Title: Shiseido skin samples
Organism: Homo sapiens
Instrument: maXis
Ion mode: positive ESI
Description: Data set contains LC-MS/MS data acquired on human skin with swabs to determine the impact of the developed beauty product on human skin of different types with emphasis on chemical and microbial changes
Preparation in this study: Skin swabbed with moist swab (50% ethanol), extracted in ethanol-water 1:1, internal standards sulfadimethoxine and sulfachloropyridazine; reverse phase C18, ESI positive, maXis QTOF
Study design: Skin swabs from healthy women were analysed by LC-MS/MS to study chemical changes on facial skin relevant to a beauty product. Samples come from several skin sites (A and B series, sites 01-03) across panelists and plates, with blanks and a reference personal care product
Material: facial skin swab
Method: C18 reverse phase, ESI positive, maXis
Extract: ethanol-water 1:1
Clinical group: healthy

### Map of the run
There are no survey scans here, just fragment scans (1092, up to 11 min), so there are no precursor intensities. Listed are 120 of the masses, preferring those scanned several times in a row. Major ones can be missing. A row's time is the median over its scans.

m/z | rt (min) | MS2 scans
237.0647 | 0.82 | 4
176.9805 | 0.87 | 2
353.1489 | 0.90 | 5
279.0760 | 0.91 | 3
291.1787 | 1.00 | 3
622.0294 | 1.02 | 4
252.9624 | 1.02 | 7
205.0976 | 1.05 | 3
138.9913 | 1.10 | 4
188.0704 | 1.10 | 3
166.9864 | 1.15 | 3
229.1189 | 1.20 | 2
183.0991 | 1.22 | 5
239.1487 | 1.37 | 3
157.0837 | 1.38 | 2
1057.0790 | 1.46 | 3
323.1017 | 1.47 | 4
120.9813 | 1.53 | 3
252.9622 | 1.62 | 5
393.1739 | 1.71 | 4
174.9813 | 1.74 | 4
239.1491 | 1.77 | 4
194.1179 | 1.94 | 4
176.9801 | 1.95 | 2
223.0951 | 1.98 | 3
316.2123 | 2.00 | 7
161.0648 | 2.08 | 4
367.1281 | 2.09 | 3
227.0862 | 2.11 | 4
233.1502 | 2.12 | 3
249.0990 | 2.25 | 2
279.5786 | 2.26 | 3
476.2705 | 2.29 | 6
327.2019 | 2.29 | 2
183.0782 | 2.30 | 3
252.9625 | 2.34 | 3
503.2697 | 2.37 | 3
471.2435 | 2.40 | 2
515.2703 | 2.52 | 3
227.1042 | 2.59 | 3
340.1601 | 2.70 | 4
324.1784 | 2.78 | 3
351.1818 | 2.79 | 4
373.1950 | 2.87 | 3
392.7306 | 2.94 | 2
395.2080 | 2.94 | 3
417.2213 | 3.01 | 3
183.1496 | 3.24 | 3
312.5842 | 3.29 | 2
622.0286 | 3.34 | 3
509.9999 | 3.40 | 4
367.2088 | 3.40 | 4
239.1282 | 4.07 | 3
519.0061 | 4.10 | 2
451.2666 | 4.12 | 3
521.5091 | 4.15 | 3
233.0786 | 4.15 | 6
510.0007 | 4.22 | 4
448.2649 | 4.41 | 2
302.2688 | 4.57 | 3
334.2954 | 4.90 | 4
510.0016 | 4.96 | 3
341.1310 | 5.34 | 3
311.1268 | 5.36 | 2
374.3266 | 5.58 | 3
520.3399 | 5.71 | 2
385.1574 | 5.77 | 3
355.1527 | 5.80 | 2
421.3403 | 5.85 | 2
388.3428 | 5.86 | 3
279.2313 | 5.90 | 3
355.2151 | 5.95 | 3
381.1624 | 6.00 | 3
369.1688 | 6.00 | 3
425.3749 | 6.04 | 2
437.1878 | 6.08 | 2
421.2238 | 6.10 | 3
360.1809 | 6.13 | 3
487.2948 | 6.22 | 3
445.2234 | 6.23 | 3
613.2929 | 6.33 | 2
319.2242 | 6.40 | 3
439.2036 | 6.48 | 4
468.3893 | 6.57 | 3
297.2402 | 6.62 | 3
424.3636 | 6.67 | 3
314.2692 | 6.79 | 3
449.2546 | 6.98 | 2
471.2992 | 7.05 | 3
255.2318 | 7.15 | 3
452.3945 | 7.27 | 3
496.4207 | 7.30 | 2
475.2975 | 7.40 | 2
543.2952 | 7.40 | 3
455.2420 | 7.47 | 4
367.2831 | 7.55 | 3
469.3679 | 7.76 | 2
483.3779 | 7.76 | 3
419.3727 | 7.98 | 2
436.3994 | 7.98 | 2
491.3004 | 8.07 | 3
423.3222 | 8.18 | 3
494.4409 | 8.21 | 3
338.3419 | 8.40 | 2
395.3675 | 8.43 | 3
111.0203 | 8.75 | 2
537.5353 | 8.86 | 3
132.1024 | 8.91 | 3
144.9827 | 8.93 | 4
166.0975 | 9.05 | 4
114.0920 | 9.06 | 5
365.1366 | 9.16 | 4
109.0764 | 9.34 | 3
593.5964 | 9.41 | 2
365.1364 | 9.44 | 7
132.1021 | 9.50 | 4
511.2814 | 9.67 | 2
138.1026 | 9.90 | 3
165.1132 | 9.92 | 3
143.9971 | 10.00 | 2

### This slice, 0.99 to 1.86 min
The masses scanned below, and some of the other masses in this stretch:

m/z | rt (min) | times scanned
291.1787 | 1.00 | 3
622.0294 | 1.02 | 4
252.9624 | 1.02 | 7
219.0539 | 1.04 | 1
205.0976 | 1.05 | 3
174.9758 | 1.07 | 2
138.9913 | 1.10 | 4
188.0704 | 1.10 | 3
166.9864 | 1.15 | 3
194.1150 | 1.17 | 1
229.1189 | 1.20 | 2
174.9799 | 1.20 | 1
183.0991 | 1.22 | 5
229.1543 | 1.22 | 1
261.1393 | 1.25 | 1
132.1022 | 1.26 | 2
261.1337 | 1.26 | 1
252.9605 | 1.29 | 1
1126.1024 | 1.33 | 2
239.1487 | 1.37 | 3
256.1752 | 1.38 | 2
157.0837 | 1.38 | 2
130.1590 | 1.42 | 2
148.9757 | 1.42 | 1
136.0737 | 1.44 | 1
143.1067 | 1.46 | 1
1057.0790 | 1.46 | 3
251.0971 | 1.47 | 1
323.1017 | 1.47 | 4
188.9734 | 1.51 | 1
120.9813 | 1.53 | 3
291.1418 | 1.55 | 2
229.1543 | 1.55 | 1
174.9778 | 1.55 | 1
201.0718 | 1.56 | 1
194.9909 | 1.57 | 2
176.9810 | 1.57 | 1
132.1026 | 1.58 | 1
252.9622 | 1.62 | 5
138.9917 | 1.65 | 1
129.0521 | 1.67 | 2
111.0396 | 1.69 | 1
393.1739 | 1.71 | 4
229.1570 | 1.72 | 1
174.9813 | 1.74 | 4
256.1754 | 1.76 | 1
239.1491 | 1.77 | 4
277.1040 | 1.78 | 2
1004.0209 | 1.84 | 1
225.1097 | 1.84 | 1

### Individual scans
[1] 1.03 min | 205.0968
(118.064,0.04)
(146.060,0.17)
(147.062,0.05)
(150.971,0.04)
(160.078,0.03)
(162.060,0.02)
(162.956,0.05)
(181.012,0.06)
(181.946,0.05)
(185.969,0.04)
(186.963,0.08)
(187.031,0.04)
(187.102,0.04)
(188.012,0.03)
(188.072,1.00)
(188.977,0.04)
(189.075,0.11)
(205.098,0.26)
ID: Tryptophan, NC(Cc1c[nH]c2ccccc12)C(=O)O; C11H12N2O2, [M+H]+. No standard was run.
Ranked candidates for C11H12N2O2 [M+H]+: Tryptophan, NC(Cc1c[nH]c2ccccc12)C(=O)O (0.93) | something else (0.07)
Assigned peaks: 146.060 C9H8NO+ loss of C2H5NO | 188.072 C11H10NO2+ loss of NH3 | 205.098 precursor

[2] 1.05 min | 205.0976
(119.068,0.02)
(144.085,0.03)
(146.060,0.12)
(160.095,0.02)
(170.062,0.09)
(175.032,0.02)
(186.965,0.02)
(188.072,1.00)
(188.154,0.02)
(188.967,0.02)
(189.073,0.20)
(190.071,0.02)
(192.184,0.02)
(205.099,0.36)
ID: [M+H]+ of C11H12N2O2, probably Tryptophan, NC(Cc1c[nH]c2ccccc12)C(=O)O. A better scan would help confirm this.
Ranked candidates for C11H12N2O2 [M+H]+: Tryptophan, NC(Cc1c[nH]c2ccccc12)C(=O)O (0.72) | something else (0.28)
Assigned peaks: 146.060 C9H8NO+ loss of C2H5NO | 170.062 C11H8NO+ loss of H2O + NH3 | 188.072 C11H10NO2+ loss of NH3 | 205.099 precursor

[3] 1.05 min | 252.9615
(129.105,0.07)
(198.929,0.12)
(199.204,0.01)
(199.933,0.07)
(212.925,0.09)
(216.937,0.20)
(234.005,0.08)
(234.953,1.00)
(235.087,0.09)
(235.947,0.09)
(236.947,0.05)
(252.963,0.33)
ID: Reads as inorganic or metal-containing ion.

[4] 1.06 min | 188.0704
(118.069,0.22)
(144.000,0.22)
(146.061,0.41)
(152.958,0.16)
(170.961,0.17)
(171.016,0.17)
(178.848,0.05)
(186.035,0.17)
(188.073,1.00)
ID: Elutes with scan 1, and the two masses fit one molecule, C11H12N2O2, as [M+H]+ there and [M+H-NH3]+ here. That would make the ion C11H10NO2+.

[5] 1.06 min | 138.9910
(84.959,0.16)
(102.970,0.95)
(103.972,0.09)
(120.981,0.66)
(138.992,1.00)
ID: Likely calcium adduct ion: CaCH7O5+.

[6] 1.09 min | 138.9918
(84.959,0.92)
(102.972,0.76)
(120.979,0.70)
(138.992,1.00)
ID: Likely calcium adduct ion: CaCH7O5+.

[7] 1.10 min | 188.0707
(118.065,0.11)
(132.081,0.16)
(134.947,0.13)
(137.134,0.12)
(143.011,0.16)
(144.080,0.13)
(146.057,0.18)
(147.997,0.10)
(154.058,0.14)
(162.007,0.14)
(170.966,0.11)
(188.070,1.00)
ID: Appears at about the same time as scan 1, and together they fit one molecule, C11H12N2O2, as [M+H]+ there and [M+H-NH3]+ here. So this ion is probably C11H10NO2+.

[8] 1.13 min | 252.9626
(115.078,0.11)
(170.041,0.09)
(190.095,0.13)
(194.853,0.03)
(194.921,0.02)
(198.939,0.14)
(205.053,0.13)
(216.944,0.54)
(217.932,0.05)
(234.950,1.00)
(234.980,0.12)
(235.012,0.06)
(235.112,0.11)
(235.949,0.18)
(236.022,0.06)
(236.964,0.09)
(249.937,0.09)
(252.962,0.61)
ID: Reads as inorganic or metal-containing ion.

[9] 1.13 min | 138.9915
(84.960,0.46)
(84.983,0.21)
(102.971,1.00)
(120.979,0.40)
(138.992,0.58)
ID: Likely calcium adduct ion: CaCH7O5+.

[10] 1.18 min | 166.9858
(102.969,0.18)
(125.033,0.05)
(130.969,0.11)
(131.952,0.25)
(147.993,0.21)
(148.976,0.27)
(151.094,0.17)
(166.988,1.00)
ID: Reads as inorganic or metal-containing ion. A better scan would help confirm this.

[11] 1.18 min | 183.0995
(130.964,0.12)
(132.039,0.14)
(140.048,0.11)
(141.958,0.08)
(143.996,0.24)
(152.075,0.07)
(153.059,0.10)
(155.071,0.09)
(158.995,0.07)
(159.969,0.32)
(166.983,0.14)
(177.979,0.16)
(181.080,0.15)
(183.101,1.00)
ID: Reads as inorganic or metal-containing ion. A better scan would help confirm this.

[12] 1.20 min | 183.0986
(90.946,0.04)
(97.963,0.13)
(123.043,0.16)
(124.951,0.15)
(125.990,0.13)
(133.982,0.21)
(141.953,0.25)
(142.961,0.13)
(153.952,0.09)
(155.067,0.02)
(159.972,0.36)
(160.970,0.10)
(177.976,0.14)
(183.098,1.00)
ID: Reads as inorganic or metal-containing ion. A better scan would help confirm this.

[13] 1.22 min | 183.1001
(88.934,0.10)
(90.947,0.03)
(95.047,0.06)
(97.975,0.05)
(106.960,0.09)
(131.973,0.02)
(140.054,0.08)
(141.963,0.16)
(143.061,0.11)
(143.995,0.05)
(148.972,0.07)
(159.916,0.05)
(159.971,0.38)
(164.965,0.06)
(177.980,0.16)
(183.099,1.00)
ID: Reads as inorganic or metal-containing ion. A better scan would help confirm this.

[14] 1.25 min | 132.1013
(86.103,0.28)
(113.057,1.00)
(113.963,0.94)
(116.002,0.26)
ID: Tentative composition C6H14NO2+. Much of the strong signal is not assigned to this ion.

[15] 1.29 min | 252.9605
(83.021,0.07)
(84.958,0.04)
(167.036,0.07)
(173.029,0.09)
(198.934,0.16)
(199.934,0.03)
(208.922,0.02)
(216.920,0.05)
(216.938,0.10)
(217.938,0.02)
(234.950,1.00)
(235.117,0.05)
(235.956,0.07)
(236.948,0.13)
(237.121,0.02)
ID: Reads as inorganic or metal-containing ion.

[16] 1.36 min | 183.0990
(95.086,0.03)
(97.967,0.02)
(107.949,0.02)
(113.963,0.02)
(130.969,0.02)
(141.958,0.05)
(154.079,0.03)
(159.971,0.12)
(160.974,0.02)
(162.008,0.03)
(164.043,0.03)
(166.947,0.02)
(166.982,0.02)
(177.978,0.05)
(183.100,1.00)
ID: Reads as inorganic or metal-containing ion. A better scan would help confirm this.

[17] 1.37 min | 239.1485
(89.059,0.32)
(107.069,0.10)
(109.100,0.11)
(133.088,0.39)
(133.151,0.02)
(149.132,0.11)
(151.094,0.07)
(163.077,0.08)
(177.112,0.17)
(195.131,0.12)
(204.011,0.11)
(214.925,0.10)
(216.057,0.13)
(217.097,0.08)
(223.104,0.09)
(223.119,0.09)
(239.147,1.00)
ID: [M+H]+ of C10H22O6, probably pentaethylene glycol, OCCOCCOCCOCCOCCO. Class: Organooxygen compounds. A better scan would help confirm this.
Ranked candidates for C10H22O6 [M+H]+: pentaethylene glycol, OCCOCCOCCOCCOCCO (0.86) | something else (0.14)
Assigned peaks: 89.059 C4H9O2+ | 107.069 C4H11O3+ | 109.100 C8H13+ | 133.088 C6H13O3+ | 177.112 C8H17O4+ loss of C2H6O2 | 223.119 C9H19O6+ loss of CH4 | 239.147 precursor

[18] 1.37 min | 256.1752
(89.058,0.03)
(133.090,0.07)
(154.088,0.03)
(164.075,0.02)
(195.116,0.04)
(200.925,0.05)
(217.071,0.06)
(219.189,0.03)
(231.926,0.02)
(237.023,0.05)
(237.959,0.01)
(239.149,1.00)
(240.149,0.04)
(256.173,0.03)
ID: Appears at about the same time as scan 17, and the two masses fit one molecule, C10H22O6, as [M+H]+ there and [M+NH4]+ here. [M+NH4]+ of C10H22O6, probably pentaethylene glycol, OCCOCCOCCOCCOCCO. A better scan would help confirm this.
Ranked candidates for C10H22O6 [M+NH4]+: pentaethylene glycol, OCCOCCOCCOCCOCCO (0.82) | something else (0.18)
Assigned peaks: 239.149 C10H23O6+ loss of NH3 | 256.173 precursor

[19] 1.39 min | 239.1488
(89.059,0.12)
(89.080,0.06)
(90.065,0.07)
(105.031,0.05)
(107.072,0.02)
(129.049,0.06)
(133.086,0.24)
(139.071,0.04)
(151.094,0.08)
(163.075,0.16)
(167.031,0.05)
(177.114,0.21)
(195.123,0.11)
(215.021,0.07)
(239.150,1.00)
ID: [M+H]+ of C10H22O6, probably pentaethylene glycol, OCCOCCOCCOCCOCCO. Class: Organooxygen compounds. A better scan would help confirm this.
Ranked candidates for C10H22O6 [M+H]+: pentaethylene glycol, OCCOCCOCCOCCOCCO (0.74) | something else (0.26)
Assigned peaks: 89.059 C4H9O2+ | 107.072 C4H11O3+ | 133.086 C6H13O3+ | 177.114 C8H17O4+ loss of C2H6O2 | 195.123 C8H19O5+ loss of C2H4O | 239.150 precursor

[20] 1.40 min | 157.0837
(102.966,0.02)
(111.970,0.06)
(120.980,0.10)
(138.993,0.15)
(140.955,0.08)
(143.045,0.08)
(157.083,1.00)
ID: Tentative composition C6H14NaO3+. A better scan would help confirm this.

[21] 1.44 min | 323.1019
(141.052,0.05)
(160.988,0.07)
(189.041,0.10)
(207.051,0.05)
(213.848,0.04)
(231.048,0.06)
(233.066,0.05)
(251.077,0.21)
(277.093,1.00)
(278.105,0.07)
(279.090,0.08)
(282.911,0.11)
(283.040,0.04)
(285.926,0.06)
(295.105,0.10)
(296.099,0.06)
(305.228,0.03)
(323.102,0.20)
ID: Tentative composition C18H15N2O4+. A better scan would help confirm this.

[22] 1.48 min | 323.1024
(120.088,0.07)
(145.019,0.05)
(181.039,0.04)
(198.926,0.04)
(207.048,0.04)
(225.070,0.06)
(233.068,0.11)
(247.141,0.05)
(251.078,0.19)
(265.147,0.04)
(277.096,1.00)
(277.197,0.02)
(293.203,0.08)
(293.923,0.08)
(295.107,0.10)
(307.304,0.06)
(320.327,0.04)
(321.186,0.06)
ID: Tentative composition C18H15N2O4+. A better scan would help confirm this.
Assigned peaks: 277.096 C17H13N2O2+ loss of CH2O2 | 295.107 C17H15N2O3+ loss of CO

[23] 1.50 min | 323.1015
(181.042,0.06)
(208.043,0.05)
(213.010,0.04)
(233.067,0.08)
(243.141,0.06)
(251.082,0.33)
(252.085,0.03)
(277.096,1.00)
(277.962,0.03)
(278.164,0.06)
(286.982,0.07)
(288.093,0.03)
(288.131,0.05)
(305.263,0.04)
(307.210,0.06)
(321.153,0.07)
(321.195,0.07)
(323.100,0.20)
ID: Tentative composition C18H15N2O4+. A better scan would help confirm this.
Assigned peaks: 251.082 C15H11N2O2+ loss of C3H4O2 | 277.096 C17H13N2O2+ loss of CH2O2 | 323.100 precursor

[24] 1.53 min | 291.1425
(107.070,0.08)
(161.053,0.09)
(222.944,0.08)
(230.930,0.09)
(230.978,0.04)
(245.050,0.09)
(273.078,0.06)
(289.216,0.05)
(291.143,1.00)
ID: Ion formula C11H24NaO7+; adduct and structure open. This ion alone may not settle the call.

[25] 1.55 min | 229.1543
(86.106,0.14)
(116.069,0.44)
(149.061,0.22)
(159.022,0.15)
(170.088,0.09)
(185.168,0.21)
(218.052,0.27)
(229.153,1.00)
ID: Ion formula C11H21N2O3+; adduct and structure open. A better scan would help confirm this.

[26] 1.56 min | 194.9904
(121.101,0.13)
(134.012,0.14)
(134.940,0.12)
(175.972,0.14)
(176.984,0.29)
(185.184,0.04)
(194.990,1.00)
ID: Ion formula C6H4NaO6+; adduct and structure open. A better scan would help confirm this.

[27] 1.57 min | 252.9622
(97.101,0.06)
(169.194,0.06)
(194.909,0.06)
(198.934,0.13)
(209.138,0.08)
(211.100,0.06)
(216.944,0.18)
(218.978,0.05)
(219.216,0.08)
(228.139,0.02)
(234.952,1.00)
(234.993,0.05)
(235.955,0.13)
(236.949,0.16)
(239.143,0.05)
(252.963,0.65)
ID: Reads as inorganic or metal-containing ion.

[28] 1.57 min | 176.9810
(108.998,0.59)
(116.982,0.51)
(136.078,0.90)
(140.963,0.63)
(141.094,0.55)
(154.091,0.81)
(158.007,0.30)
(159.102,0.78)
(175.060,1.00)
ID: Reads as inorganic or metal-containing ion. A better scan would help confirm this.

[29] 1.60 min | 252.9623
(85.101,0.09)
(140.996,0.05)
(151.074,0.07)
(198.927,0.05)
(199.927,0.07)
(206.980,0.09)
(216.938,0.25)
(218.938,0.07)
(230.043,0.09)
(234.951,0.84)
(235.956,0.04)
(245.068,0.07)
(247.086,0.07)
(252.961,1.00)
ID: Reads as inorganic or metal-containing ion.

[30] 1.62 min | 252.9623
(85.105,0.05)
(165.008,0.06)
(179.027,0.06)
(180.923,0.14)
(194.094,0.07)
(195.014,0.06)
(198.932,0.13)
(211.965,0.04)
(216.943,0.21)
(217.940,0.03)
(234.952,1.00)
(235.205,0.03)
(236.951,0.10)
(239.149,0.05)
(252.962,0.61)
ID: Reads as inorganic or metal-containing ion.

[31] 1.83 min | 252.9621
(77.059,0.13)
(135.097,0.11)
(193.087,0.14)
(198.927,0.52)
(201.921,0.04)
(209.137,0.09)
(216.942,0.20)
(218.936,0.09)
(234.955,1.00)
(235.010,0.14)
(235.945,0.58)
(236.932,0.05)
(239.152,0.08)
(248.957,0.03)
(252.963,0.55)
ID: Reads as inorganic or metal-containing ion.

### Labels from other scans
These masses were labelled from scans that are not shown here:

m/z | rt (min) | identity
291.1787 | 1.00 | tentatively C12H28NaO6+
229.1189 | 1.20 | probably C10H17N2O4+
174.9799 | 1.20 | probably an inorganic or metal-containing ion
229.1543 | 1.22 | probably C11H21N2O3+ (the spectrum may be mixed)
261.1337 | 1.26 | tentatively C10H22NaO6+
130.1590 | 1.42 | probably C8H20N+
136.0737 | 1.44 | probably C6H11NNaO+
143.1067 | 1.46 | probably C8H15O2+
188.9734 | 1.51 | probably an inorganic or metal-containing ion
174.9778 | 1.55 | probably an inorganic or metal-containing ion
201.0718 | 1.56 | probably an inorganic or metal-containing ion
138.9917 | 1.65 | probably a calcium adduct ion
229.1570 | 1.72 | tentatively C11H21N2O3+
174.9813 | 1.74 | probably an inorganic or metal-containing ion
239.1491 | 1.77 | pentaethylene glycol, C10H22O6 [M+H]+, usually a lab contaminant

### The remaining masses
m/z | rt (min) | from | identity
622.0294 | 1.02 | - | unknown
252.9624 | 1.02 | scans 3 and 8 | probably an inorganic or metal-containing ion
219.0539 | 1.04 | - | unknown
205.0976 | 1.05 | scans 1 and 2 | Tryptophan, C11H12N2O2 [M+H]+
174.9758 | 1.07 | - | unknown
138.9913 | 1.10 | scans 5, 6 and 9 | probably a calcium adduct ion
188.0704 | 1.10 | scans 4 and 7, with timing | probably [M+H-NH3]+ of the molecule that gives 205.0976 (Tryptophan)
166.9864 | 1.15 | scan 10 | probably an inorganic or metal-containing ion
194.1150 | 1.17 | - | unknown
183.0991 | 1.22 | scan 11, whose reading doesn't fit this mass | unknown
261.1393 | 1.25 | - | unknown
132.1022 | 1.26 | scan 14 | tentatively C6H14NO2+ (the spectrum may be mixed)
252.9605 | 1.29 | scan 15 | probably an inorganic or metal-containing ion
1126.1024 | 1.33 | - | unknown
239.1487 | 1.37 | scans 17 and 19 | likely pentaethylene glycol, C10H22O6 [M+H]+, usually a lab contaminant
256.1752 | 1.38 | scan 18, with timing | probably [M+NH4]+ of the molecule that gives 239.1487 (likely pentaethylene glycol), usually a lab contaminant
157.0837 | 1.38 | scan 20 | tentatively C6H14NaO3+
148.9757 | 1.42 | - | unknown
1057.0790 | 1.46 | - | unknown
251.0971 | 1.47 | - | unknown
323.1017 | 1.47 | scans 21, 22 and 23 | tentatively C18H15N2O4+
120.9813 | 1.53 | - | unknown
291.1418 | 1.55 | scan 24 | probably C11H24NaO7+
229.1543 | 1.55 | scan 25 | probably C11H21N2O3+
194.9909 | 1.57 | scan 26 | probably C6H4NaO6+
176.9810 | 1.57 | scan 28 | probably an inorganic or metal-containing ion
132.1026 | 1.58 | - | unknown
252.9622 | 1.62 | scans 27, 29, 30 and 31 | probably an inorganic or metal-containing ion
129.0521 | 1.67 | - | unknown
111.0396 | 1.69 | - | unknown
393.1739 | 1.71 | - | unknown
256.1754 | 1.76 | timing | probably [M+NH4]+ of the molecule that gives 239.1491 (pentaethylene glycol), usually a lab contaminant
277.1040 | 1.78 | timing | probably [M+K]+ of the molecule that gives 239.1491 (pentaethylene glycol), usually a lab contaminant
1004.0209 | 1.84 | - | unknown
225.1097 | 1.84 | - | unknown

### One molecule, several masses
- At 1.05 min, 2 masses probably come from one molecule, Tryptophan (C11H12N2O2): 205.0976 [M+H]+ and 188.0704 [M+H-NH3]+.
- At 1.37 min, 2 masses probably come from one molecule, likely pentaethylene glycol (C10H22O6), usually a lab contaminant: 239.1487 [M+H]+ and 256.1752 [M+NH4]+.
- At 1.77 min, 3 masses probably come from one molecule, pentaethylene glycol (C10H22O6), usually a lab contaminant: 239.1491 [M+H]+, 256.1754 [M+NH4]+ and 277.1040 [M+K]+.